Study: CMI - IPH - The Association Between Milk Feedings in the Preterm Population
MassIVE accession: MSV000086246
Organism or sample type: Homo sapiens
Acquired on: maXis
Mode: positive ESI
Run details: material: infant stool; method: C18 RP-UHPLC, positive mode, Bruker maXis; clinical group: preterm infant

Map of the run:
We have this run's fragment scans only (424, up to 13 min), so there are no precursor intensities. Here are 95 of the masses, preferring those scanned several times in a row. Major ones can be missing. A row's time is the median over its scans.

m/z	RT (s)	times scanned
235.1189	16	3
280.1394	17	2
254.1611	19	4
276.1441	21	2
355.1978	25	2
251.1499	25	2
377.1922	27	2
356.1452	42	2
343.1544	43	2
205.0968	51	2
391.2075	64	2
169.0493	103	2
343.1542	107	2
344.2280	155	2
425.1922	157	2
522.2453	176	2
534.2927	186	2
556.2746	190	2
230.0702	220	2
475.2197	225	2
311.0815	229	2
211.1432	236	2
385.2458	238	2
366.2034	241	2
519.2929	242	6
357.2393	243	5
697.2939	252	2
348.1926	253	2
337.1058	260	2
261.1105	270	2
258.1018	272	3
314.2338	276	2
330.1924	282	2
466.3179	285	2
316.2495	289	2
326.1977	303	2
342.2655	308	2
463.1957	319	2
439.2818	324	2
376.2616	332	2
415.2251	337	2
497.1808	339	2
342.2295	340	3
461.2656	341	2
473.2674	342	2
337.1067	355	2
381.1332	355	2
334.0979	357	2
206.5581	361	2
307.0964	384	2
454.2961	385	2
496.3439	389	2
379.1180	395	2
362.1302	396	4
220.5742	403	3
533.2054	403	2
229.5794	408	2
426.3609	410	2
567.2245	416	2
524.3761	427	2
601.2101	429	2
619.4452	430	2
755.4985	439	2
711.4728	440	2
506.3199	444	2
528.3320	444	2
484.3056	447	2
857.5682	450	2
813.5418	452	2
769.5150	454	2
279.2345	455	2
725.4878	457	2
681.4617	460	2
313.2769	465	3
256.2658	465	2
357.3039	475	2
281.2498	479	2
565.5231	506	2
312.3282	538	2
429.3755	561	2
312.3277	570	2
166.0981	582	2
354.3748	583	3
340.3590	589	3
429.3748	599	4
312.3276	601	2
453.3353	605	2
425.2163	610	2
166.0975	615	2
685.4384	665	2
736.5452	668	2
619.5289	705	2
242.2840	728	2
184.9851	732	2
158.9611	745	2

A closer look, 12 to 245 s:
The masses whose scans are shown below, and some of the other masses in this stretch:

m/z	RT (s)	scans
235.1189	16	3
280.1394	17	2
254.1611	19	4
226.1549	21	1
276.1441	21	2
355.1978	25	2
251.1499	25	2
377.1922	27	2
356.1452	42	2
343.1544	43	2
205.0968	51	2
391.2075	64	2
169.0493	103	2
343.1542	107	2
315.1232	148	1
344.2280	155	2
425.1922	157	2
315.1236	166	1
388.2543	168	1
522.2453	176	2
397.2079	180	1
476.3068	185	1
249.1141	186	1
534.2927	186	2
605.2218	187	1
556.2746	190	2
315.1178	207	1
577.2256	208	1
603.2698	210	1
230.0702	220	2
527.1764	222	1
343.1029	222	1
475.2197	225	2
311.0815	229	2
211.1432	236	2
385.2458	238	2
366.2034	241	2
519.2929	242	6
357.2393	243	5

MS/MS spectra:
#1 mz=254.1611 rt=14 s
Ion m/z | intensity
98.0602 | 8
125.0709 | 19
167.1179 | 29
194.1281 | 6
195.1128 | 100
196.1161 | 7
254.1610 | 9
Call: [M+H]+ of C11H19N5O2; a weak lead is Verpacamide A, NC(N)=NCCCC1NC(=O)C2CCCN2C1=O or something close to it. Estimated probability 0.59. Likely class: Carboxylic acids and derivatives.
Annotated peaks:
  m/z 254.1610 precursor
  m/z 195.1128 C10H15N2O2+ (loss of CH5N3)
  m/z 194.1281 C10H16N3O+ (loss of CH4N2O)
  m/z 167.1179 C9H15N2O+ (loss of C2H5N3O)
  m/z 125.0709 C6H9N2O+ (loss of C5H11N3O)
  m/z 98.0602 C5H8NO+ (loss of C6H12N4O)

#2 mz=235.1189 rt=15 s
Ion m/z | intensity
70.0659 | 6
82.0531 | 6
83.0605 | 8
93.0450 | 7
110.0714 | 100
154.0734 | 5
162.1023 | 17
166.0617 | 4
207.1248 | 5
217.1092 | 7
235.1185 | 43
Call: Likely Cyclo(his-pro), O=C1C(Cc2cnc[nH]2)N=C(O)C2CCCN12 (C11H14N4O2, [M+H]+). Estimated probability 0.86. Likely class: Carboxylic acids and derivatives.
Ranked candidates for C11H14N4O2 [M+H]+:
  0.86 Cyclo(his-pro), O=C1C(Cc2cnc[nH]2)N=C(O)C2CCCN12
  0.14 other
Annotated peaks:
  m/z 235.1185 precursor
  m/z 217.1092 C11H13N4O+ (loss of H2O)
  m/z 207.1248 C10H15N4O+ (loss of CO)
  m/z 166.0617 C7H8N3O2+ (loss of C4H7N)
  m/z 162.1023 C9H12N3+ (loss of C2H3NO2)
  m/z 110.0714 C5H8N3+ histidine immonium
  m/z 93.0450 C5H5N2+ (loss of C6H10N2O2)
  m/z 83.0605 C4H7N2+ (piece *Cc1cnc[nH]1)
  m/z 70.0659 C4H8N+ pyrrolinium (proline/pyrrolidine immonium)

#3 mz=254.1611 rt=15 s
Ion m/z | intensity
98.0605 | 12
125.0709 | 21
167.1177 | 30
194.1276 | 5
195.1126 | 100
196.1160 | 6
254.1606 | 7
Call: [M+H]+ of C11H19N5O2; a weak lead is Verpacamide A, NC(N)=NCCCC1NC(=O)C2CCCN2C1=O or something close to it. Estimated probability 0.68. Likely class: Carboxylic acids and derivatives.
Annotated peaks:
  m/z 254.1606 precursor
  m/z 195.1126 C10H15N2O2+ (loss of CH5N3)
  m/z 194.1276 C10H16N3O+ (loss of CH4N2O)
  m/z 167.1177 C9H15N2O+ (loss of C2H5N3O)
  m/z 125.0709 C6H9N2O+ (loss of C5H11N3O)
  m/z 98.0605 C5H8NO+ (loss of C6H12N4O)

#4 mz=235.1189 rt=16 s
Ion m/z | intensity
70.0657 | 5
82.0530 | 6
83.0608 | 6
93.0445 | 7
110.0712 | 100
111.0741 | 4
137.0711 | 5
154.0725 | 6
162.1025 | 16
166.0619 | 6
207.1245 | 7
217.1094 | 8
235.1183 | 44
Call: Likely Cyclo(his-pro), O=C1C(Cc2cnc[nH]2)N=C(O)C2CCCN12 (C11H14N4O2, [M+H]+). Estimated probability 0.89. Likely class: Carboxylic acids and derivatives.
Ranked candidates for C11H14N4O2 [M+H]+:
  0.89 Cyclo(his-pro), O=C1C(Cc2cnc[nH]2)N=C(O)C2CCCN12
  0.11 other
Annotated peaks:
  m/z 235.1183 precursor
  m/z 217.1094 C11H13N4O+ (loss of H2O)
  m/z 207.1245 C10H15N4O+ (loss of CO)
  m/z 166.0619 C7H8N3O2+ (loss of C4H7N)
  m/z 162.1025 C9H12N3+ (loss of C2H3NO2)
  m/z 137.0711 C7H9N2O+ (loss of C4H6N2O)
  m/z 110.0712 C5H8N3+ histidine immonium
  m/z 93.0445 C5H5N2+ (loss of C6H10N2O2)
  m/z 83.0608 C4H7N2+ (piece *Cc1cnc[nH]1)
  m/z 70.0657 C4H8N+ pyrrolinium (proline/pyrrolidine immonium)

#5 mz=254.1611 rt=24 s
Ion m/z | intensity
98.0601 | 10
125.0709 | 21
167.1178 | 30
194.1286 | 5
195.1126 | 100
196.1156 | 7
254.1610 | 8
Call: [M+H]+ of C11H19N5O2; a weak lead is Verpacamide A, NC(N)=NCCCC1NC(=O)C2CCCN2C1=O or something close to it. Estimated probability 0.68. Likely class: Carboxylic acids and derivatives.
Annotated peaks:
  m/z 254.1610 precursor
  m/z 195.1126 C10H15N2O2+ (loss of CH5N3)
  m/z 194.1286 C10H16N3O+ (loss of CH4N2O)
  m/z 167.1178 C9H15N2O+ (loss of C2H5N3O)
  m/z 125.0709 C6H9N2O+ (loss of C5H11N3O)
  m/z 98.0601 C5H8NO+ (loss of C6H12N4O)

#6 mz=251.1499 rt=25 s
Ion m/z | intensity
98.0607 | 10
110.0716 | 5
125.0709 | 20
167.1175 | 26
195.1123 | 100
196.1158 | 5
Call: Likely formula C12H18N4O2 ([M+H]+, ion C12H19N4O2+). Estimated probability 0.82. Likely class: Carboxylic acids and derivatives.
Ranked candidates for C12H18N4O2 [M+H]+:
  0.37 Cyclo(histidyl-leucyl), CC(C)CC1NC(=O)C(Cc2cnc[nH]2)NC1=O
  0.63 other
Annotated peaks:
  m/z 195.1123 C10H15N2O2+ (loss of C2H4N2)
  m/z 167.1175 C9H15N2O+ (loss of C3H4N2O)
  m/z 125.0709 C6H9N2O+ (loss of C6H10N2O)
  m/z 110.0716 C5H8N3+ (loss of C7H11NO2)
  m/z 98.0607 C5H8NO+ (loss of C7H11N3O)

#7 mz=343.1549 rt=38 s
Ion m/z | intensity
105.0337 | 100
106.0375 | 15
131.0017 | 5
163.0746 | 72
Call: [M+H]+ of C20H22O5; probably Di(propylene glycol) dibenzoate, CC(COCC(C)OC(=O)c1ccccc1)OC(=O)c1ccccc1 or a near isomer. Estimated probability 0.82. Likely class: Benzene and substituted derivatives.
Ranked candidates for C20H22O5 [M+H]+:
  0.33 Di(propylene glycol) dibenzoate, CC(COCC(C)OC(=O)c1ccccc1)OC(=O)c1ccccc1
  0.11 2-(2-benzoyloxypropoxy)propyl benzoate, CC(COC(=O)c1ccccc1)OCC(C)OC(=O)c1ccccc1
  0.10 3-(3-benzoyloxypropoxy)propyl benzoate, O=C(OCCCOCCCOC(=O)c1ccccc1)c1ccccc1
  0.09 2-(1-benzoyloxypropan-2-yloxy)propyl benzoate, CC(COC(=O)c1ccccc1)OC(C)COC(=O)c1ccccc1
  0.37 other
Annotated peaks:
  m/z 163.0746 C10H11O2+ (loss of C10H12O3)
  m/z 105.0337 C7H5O+

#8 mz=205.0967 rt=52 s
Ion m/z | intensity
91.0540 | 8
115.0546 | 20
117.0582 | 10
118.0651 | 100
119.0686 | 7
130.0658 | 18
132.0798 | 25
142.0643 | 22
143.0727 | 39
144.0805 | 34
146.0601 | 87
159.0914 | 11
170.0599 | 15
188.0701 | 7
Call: Likely Tryptophan, NC(Cc1c[nH]c2ccccc12)C(=O)O (C11H12N2O2, [M+H]+). Estimated probability 0.72. Likely class: Indoles and derivatives.
Ranked candidates for C11H12N2O2 [M+H]+:
  0.72 Tryptophan, NC(Cc1c[nH]c2ccccc12)C(=O)O
  0.28 other
Annotated peaks:
  m/z 188.0701 C11H10NO2+ (loss of NH3)
  m/z 170.0599 C11H8NO+ (loss of H2O + NH3)
  m/z 159.0914 C10H11N2+ tryptophan immonium
  m/z 146.0601 C9H8NO+ (loss of C2H5NO)
  m/z 144.0805 C10H10N+ (loss of CH3NO2)
  m/z 142.0643 C10H8N+ (loss of CH5NO2)
  m/z 132.0798 C9H10N+ (piece *Cc1c[nH]c2ccccc12)
  m/z 130.0658 C9H8N+ indolylmethyl (quinolinium)
  m/z 118.0651 C8H8N+ (piece *c1c[nH]c2ccccc12)
  m/z 115.0546 C9H7+ (loss of C2H6N2O2)
  m/z 91.0540 C7H7+ (loss of C4H6N2O2)

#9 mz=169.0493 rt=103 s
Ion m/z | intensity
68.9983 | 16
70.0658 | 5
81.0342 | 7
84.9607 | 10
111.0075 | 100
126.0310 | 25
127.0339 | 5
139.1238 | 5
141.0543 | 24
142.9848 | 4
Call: Tentatively 2,6-Dimethoxyquinone, COC1=CC(=O)C=C(OC)C1=O (C8H8O4, [M+H]+). Estimated probability 0.60. Likely class: Organooxygen compounds.
Ranked candidates for C8H8O4 [M+H]+:
  0.60 2,6-Dimethoxyquinone, COC1=CC(=O)C=C(OC)C1=O
  0.14 2,5-Dimethoxy-1,4-benzoquinone, COC1=CC(=O)C(OC)=CC1=O
  0.05 4,5-dimethoxycyclohexa-3,5-diene-1,2-dione, COC1=CC(=O)C(=O)C=C1OC
  0.04 3,5-dimethoxycyclohexa-3,5-diene-1,2-dione, COC1=CC(=O)C(=O)C(OC)=C1
  0.17 other
Annotated peaks:
  m/z 141.0543 C7H9O3+ (loss of CO)
  m/z 111.0075 C5H3O3+ (loss of C3H6O)
  m/z 81.0342 C5H5O+ (loss of C3H4O3)
  m/z 68.9983 C3HO2+ (loss of C5H8O2)

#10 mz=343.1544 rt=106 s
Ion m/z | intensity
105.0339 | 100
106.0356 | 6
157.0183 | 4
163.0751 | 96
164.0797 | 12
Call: [M+H]+ of C20H22O5; probably Di(propylene glycol) dibenzoate, CC(COCC(C)OC(=O)c1ccccc1)OC(=O)c1ccccc1 or a near isomer. Estimated probability 0.84. Likely class: Benzene and substituted derivatives.
Ranked candidates for C20H22O5 [M+H]+:
  0.34 Di(propylene glycol) dibenzoate, CC(COCC(C)OC(=O)c1ccccc1)OC(=O)c1ccccc1
  0.11 2-(2-benzoyloxypropoxy)propyl benzoate, CC(COC(=O)c1ccccc1)OCC(C)OC(=O)c1ccccc1
  0.10 3-(3-benzoyloxypropoxy)propyl benzoate, O=C(OCCCOCCCOC(=O)c1ccccc1)c1ccccc1
  0.09 2-(1-benzoyloxypropan-2-yloxy)propyl benzoate, CC(COC(=O)c1ccccc1)OC(C)COC(=O)c1ccccc1
  0.36 other
Annotated peaks:
  m/z 163.0751 C10H11O2+ (loss of C10H12O3)
  m/z 105.0339 C7H5O+

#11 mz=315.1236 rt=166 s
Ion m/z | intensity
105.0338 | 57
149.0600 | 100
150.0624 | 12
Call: [M+H]+ of C18H18O5; probably Diethylene glycol dibenzoate, O=C(OCCOCCOC(=O)c1ccccc1)c1ccccc1 or a near isomer. Estimated probability 0.89.
Ranked candidates for C18H18O5 [M+H]+:
  0.45 Diethylene glycol dibenzoate, O=C(OCCOCCOC(=O)c1ccccc1)c1ccccc1
  0.55 other
Annotated peaks:
  m/z 149.0600 C9H9O2+ (loss of C9H10O3)
  m/z 105.0338 C7H5O+

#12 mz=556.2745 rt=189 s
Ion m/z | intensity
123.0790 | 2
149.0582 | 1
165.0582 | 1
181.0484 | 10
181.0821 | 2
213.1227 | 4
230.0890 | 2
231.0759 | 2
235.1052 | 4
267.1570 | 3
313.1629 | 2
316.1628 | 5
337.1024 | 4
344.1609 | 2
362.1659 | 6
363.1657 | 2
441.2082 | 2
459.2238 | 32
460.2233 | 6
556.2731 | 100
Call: Tentative composition C26H39N5NaO7+. A better scan would help confirm this. Estimated probability 0.87.
Annotated peaks:
  m/z 556.2731 precursor
  m/z 441.2082 C21H30N4NaO5+ (loss of C5H9NO2)

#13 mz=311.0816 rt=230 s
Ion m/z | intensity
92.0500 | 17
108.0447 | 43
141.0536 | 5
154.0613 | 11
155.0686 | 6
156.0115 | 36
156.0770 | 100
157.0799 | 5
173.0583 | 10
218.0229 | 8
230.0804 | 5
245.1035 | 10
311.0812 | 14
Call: Likely Sulfadimethoxine, COc1cc(NS(=O)(=O)c2ccc(N)cc2)nc(OC)n1 (C12H14N4O4S, [M+H]+). Estimated probability 0.79. Likely class: Benzene and substituted derivatives.
Ranked candidates for C12H14N4O4S [M+H]+:
  0.79 Sulfadimethoxine, COc1cc(NS(=O)(=O)c2ccc(N)cc2)nc(OC)n1
  0.09 sulphamoprine, COc1cc(OC)nc(NS(=O)(=O)c2ccc(N)cc2)n1
  0.05 Sulfadoxine, COc1ncnc(NS(=O)(=O)c2ccc(N)cc2)c1OC
  0.07 other
Annotated peaks:
  m/z 311.0812 precursor
  m/z 245.1035 C12H13N4O2+ (loss of H2O2S)
  m/z 218.0229 C6H8N3O4S+ (piece *S(=O)(=O)Nc1cc(OC)nc(OC)n1)
  m/z 156.0770 C6H10N3O2+ (piece *Nc1cc(OC)nc(OC)n1)
  m/z 156.0115 C6H6NO2S+ (piece *S(=O)(=O)c1ccc(N)cc1)
  m/z 154.0613 C6H8N3O2+ (piece *Nc1cc(OC)nc(OC)n1)
  m/z 108.0447 C6H6NO+
  m/z 92.0500 C6H6N+ (piece *c1ccc(N)cc1)

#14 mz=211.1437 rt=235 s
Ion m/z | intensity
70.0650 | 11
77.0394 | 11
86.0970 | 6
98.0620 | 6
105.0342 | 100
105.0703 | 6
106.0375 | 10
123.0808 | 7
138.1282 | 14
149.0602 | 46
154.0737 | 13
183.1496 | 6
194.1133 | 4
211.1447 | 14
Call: Tentative composition C11H19N2O2+. Estimated probability 0.75.
Annotated peaks:
  m/z 211.1447 precursor
  m/z 183.1496 C10H19N2O+ (loss of CO)
  m/z 138.1282 C9H16N+ (loss of C2H3NO2)
  m/z 123.0808 C8H11O+ (loss of C3H8N2O)
  m/z 105.0703 C8H9+ (loss of C3H10N2O2)
  m/z 105.0342 C7H5O+
  m/z 98.0620 C5H8NO+ (loss of C6H11NO)
  m/z 86.0970 C5H12N+ (loss of C6H7NO2)
  m/z 77.0394 C6H5+ (loss of C5H14N2O2)
  m/z 70.0650 C4H8N+ (loss of C7H11NO2)

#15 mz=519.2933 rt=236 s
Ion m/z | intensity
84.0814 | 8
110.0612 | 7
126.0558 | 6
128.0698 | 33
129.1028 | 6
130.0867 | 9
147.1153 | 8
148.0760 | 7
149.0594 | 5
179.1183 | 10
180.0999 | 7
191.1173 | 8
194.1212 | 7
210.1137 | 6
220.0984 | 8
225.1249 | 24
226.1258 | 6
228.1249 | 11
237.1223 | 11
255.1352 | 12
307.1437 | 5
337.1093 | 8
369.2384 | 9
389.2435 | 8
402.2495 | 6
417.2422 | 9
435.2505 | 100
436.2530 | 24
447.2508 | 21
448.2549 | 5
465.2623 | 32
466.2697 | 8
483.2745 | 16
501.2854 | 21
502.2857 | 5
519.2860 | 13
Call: Likely formula C24H42N2O10 ([M+H]+, ion C24H43N2O10+). A better scan would help confirm this. Estimated probability 0.72.
Annotated peaks:
  m/z 519.2860 precursor
  m/z 501.2854 C24H41N2O9+ (loss of H2O)
  m/z 483.2745 C24H39N2O8+ (loss of 2 H2O)
  m/z 466.2697 C21H40NO10+ (loss of C3H3N)
  m/z 465.2623 C24H37N2O7+ (loss of 3 H2O)
  m/z 447.2508 C24H35N2O6+
  m/z 435.2505 C23H35N2O6+
  m/z 402.2495 C20H36NO7+ (loss of C4H7NO3)
  m/z 389.2435 C22H33N2O4+
  m/z 369.2384 C19H33N2O5+ (loss of C5H10O5)
  m/z 255.1352 C12H19N2O4+
  m/z 237.1223 C12H17N2O3+
  m/z 228.1249 C11H18NO4+
  m/z 225.1249 C11H17N2O3+
  m/z 220.0984 C12H14NO3+
  m/z 210.1137 C11H16NO3+
  m/z 191.1173 C11H15N2O+
  m/z 179.1183 C10H15N2O+
  m/z 149.0594 C9H9O2+
  m/z 148.0760 C9H10NO+
  m/z 147.1153 C11H15+
  m/z 130.0867 C6H12NO2+
  m/z 129.1028 C6H13N2O+
  m/z 128.0698 C6H10NO2+
  m/z 126.0558 C6H8NO2+
  m/z 110.0612 C6H8NO+
  m/z 84.0814 C5H10N+

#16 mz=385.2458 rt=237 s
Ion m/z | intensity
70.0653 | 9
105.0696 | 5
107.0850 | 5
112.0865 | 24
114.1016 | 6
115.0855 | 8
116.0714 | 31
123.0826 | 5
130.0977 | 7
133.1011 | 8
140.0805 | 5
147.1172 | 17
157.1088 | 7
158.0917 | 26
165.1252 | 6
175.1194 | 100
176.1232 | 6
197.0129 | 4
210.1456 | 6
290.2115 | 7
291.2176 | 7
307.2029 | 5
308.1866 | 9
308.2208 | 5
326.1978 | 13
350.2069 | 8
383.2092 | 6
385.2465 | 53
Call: Likely formula C18H32N4O5 ([M+H]+, ion C18H33N4O5+). Estimated probability 0.91. Likely class: Carboxylic acids and derivatives. A better scan would help confirm this.
Annotated peaks:
  m/z 385.2465 precursor
  m/z 350.2069 C18H28N3O4+ (loss of H2O + NH3)
  m/z 326.1978 C17H28NO5+ (loss of CH5N3)
  m/z 308.1866 C17H26NO4+ (loss of CH7N3O)
  m/z 307.2029 C17H27N2O3+ (loss of CH6N2O2)
  m/z 210.1456 C7H20N3O4+ (loss of C11H13NO)
  m/z 175.1194 C6H15N4O2+
  m/z 165.1252 C6H17N2O3+
  m/z 158.0917 C6H12N3O2+
  m/z 157.1088 C6H13N4O+
  m/z 147.1172 C11H15+
  m/z 140.0805 C6H10N3O+
  m/z 133.1011 C10H13+
  m/z 130.0977 C5H12N3O+
  m/z 116.0714 C5H10NO2+
  m/z 115.0855 C5H11N2O+
  m/z 114.1016 C5H12N3+
  m/z 112.0865 C5H10N3+
  m/z 107.0850 C8H11+
  m/z 105.0696 C8H9+
  m/z 70.0653 C4H8N+

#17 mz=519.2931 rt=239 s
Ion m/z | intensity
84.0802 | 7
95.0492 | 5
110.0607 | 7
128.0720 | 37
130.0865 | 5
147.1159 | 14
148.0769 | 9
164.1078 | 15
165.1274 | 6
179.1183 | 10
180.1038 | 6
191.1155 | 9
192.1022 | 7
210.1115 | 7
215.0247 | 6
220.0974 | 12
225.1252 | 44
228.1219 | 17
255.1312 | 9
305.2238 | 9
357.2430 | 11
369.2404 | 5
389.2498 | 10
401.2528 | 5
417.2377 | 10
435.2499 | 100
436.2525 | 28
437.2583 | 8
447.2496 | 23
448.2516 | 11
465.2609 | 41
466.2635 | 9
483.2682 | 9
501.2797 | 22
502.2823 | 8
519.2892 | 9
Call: Likely formula C24H42N2O10 ([M+H]+, ion C24H43N2O10+). Estimated probability 0.77.
Annotated peaks:
  m/z 519.2892 precursor
  m/z 501.2797 C24H41N2O9+ (loss of H2O)
  m/z 483.2682 C24H39N2O8+ (loss of 2 H2O)
  m/z 465.2609 C24H37N2O7+ (loss of 3 H2O)
  m/z 447.2496 C24H35N2O6+
  m/z 435.2499 C23H35N2O6+
  m/z 417.2377 C23H33N2O5+
  m/z 389.2498 C20H37O7+ (loss of C4H6N2O3)
  m/z 369.2404 C19H33N2O5+ (loss of C5H10O5)
  m/z 228.1219 C11H18NO4+
  m/z 220.0974 C12H14NO3+
  m/z 210.1115 C11H16NO3+
  m/z 192.1022 C11H14NO2+
  m/z 180.1038 C10H14NO2+
  m/z 179.1183 C10H15N2O+
  m/z 165.1274 C11H17O+
  m/z 164.1078 C10H14NO+
  m/z 148.0769 C9H10NO+
  m/z 147.1159 C11H15+
  m/z 130.0865 C6H12NO2+
  m/z 128.0720 C6H10NO2+
  m/z 110.0607 C6H8NO+
  m/z 95.0492 C6H7O+
  m/z 84.0802 C5H10N+

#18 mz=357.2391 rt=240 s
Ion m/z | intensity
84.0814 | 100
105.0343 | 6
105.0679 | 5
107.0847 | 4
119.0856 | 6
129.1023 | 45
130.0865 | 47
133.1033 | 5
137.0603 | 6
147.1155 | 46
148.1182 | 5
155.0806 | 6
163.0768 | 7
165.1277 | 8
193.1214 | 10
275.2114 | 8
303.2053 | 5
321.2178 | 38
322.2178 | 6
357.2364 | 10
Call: Likely formula C18H32N2O5 ([M+H]+, ion C18H33N2O5+). Estimated probability 0.71.
Annotated peaks:
  m/z 357.2364 precursor
  m/z 321.2178 C18H29N2O3+ (loss of 2 H2O)
  m/z 303.2053 C18H27N2O2+ (loss of 3 H2O)
  m/z 275.2114 C17H27N2O+
  m/z 193.1214 C12H17O2+ (loss of C6H16N2O3)
  m/z 165.1277 C11H17O+ (loss of C7H16N2O4)
  m/z 163.0768 C10H11O2+
  m/z 155.0806 C7H11N2O2+
  m/z 147.1155 C11H15+
  m/z 137.0603 C8H9O2+
  m/z 130.0865 C6H12NO2+
  m/z 129.1023 C6H13N2O+
  m/z 119.0856 C9H11+
  m/z 107.0847 C8H11+
  m/z 105.0343 C7H5O+
  m/z 84.0814 C5H10N+

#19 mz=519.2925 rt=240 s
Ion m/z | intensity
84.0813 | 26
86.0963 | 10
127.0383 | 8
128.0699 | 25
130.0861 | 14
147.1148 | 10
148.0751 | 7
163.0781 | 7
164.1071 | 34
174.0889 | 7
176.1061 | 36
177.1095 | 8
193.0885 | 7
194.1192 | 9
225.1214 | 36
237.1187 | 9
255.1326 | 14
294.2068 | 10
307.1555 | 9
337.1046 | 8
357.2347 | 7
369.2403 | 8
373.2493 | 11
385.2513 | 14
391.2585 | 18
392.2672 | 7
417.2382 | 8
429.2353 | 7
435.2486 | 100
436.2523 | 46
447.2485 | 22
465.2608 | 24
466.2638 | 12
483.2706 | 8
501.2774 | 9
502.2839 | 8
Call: Likely formula C24H42N2O10 ([M+H]+, ion C24H43N2O10+). Estimated probability 0.74.
Annotated peaks:
  m/z 501.2774 C24H41N2O9+ (loss of H2O)
  m/z 483.2706 C24H39N2O8+ (loss of 2 H2O)
  m/z 466.2638 C21H40NO10+ (loss of C3H3N)
  m/z 465.2608 C24H37N2O7+ (loss of 3 H2O)
  m/z 447.2485 C24H35N2O6+
  m/z 435.2486 C23H35N2O6+
  m/z 417.2382 C23H33N2O5+
  m/z 392.2672 C19H38NO7+ (loss of C5H5NO3)
  m/z 391.2585 C22H35N2O4+
  m/z 373.2493 C22H33N2O3+
  m/z 369.2403 C19H33N2O5+ (loss of C5H10O5)
  m/z 357.2347 C18H33N2O5+ (loss of C6H10O5)
  m/z 294.2068 C17H28NO3+
  m/z 255.1326 C12H19N2O4+
  m/z 194.1192 C11H16NO2+
  m/z 176.1061 C11H14NO+
  m/z 164.1071 C10H14NO+
  m/z 148.0751 C9H10NO+
  m/z 147.1148 C6H15N2O2+
  m/z 130.0861 C6H12NO2+
  m/z 128.0699 C6H10NO2+
  m/z 127.0383 C6H7O3+
  m/z 86.0963 C5H12N+
  m/z 84.0813 C5H10N+

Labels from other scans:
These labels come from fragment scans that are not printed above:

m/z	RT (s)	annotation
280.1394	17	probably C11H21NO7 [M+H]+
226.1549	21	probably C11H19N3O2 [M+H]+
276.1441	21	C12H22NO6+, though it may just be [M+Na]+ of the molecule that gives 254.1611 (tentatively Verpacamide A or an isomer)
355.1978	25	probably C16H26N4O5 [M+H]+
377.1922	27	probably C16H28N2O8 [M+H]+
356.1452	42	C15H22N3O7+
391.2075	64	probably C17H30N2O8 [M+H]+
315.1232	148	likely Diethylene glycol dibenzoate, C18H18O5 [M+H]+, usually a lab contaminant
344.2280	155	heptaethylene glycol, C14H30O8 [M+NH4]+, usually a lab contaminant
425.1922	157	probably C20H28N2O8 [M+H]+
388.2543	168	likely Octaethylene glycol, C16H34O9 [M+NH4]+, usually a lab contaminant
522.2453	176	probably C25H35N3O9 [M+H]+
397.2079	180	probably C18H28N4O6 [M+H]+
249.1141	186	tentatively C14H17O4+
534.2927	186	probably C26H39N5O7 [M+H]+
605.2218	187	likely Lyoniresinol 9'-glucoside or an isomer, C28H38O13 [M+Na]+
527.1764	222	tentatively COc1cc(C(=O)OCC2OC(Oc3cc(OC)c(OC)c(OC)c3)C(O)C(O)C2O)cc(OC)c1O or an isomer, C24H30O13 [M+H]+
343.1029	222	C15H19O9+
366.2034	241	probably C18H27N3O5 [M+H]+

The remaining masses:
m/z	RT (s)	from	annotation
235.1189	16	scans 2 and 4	likely Cyclo(his-pro), C11H14N4O2 [M+H]+
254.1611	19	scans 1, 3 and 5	tentatively Verpacamide A or an isomer, C11H19N5O2 [M+H]+
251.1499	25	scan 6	probably C12H18N4O2 [M+H]+
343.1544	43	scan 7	likely Di(propylene glycol) dibenzoate or an isomer, C20H22O5 [M+H]+, usually a lab contaminant
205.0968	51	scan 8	likely Tryptophan, C11H12N2O2 [M+H]+
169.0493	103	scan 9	tentatively 2,6-Dimethoxyquinone, C8H8O4 [M+H]+
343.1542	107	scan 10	likely Di(propylene glycol) dibenzoate or an isomer, C20H22O5 [M+H]+, usually a lab contaminant
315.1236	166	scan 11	likely Diethylene glycol dibenzoate or an isomer, C18H18O5 [M+H]+, usually a lab contaminant
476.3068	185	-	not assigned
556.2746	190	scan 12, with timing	probably [M+Na]+ of the molecule that gives 534.2927 (C26H39N5O7)
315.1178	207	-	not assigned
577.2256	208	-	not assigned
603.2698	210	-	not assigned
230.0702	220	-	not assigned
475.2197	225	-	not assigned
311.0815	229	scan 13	likely Sulfadimethoxine, C12H14N4O4S [M+H]+, often an added standard
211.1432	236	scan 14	tentatively C11H19N2O2+
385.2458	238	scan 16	probably C18H32N4O5 [M+H]+
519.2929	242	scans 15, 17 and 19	probably C24H42N2O10 [M+H]+
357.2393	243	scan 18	probably C18H32N2O5 [M+H]+

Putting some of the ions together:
- At 186 s, 2 masses probably come from one molecule, C26H39N5O7: 534.2927 [M+H]+ and 556.2746 [M+Na]+.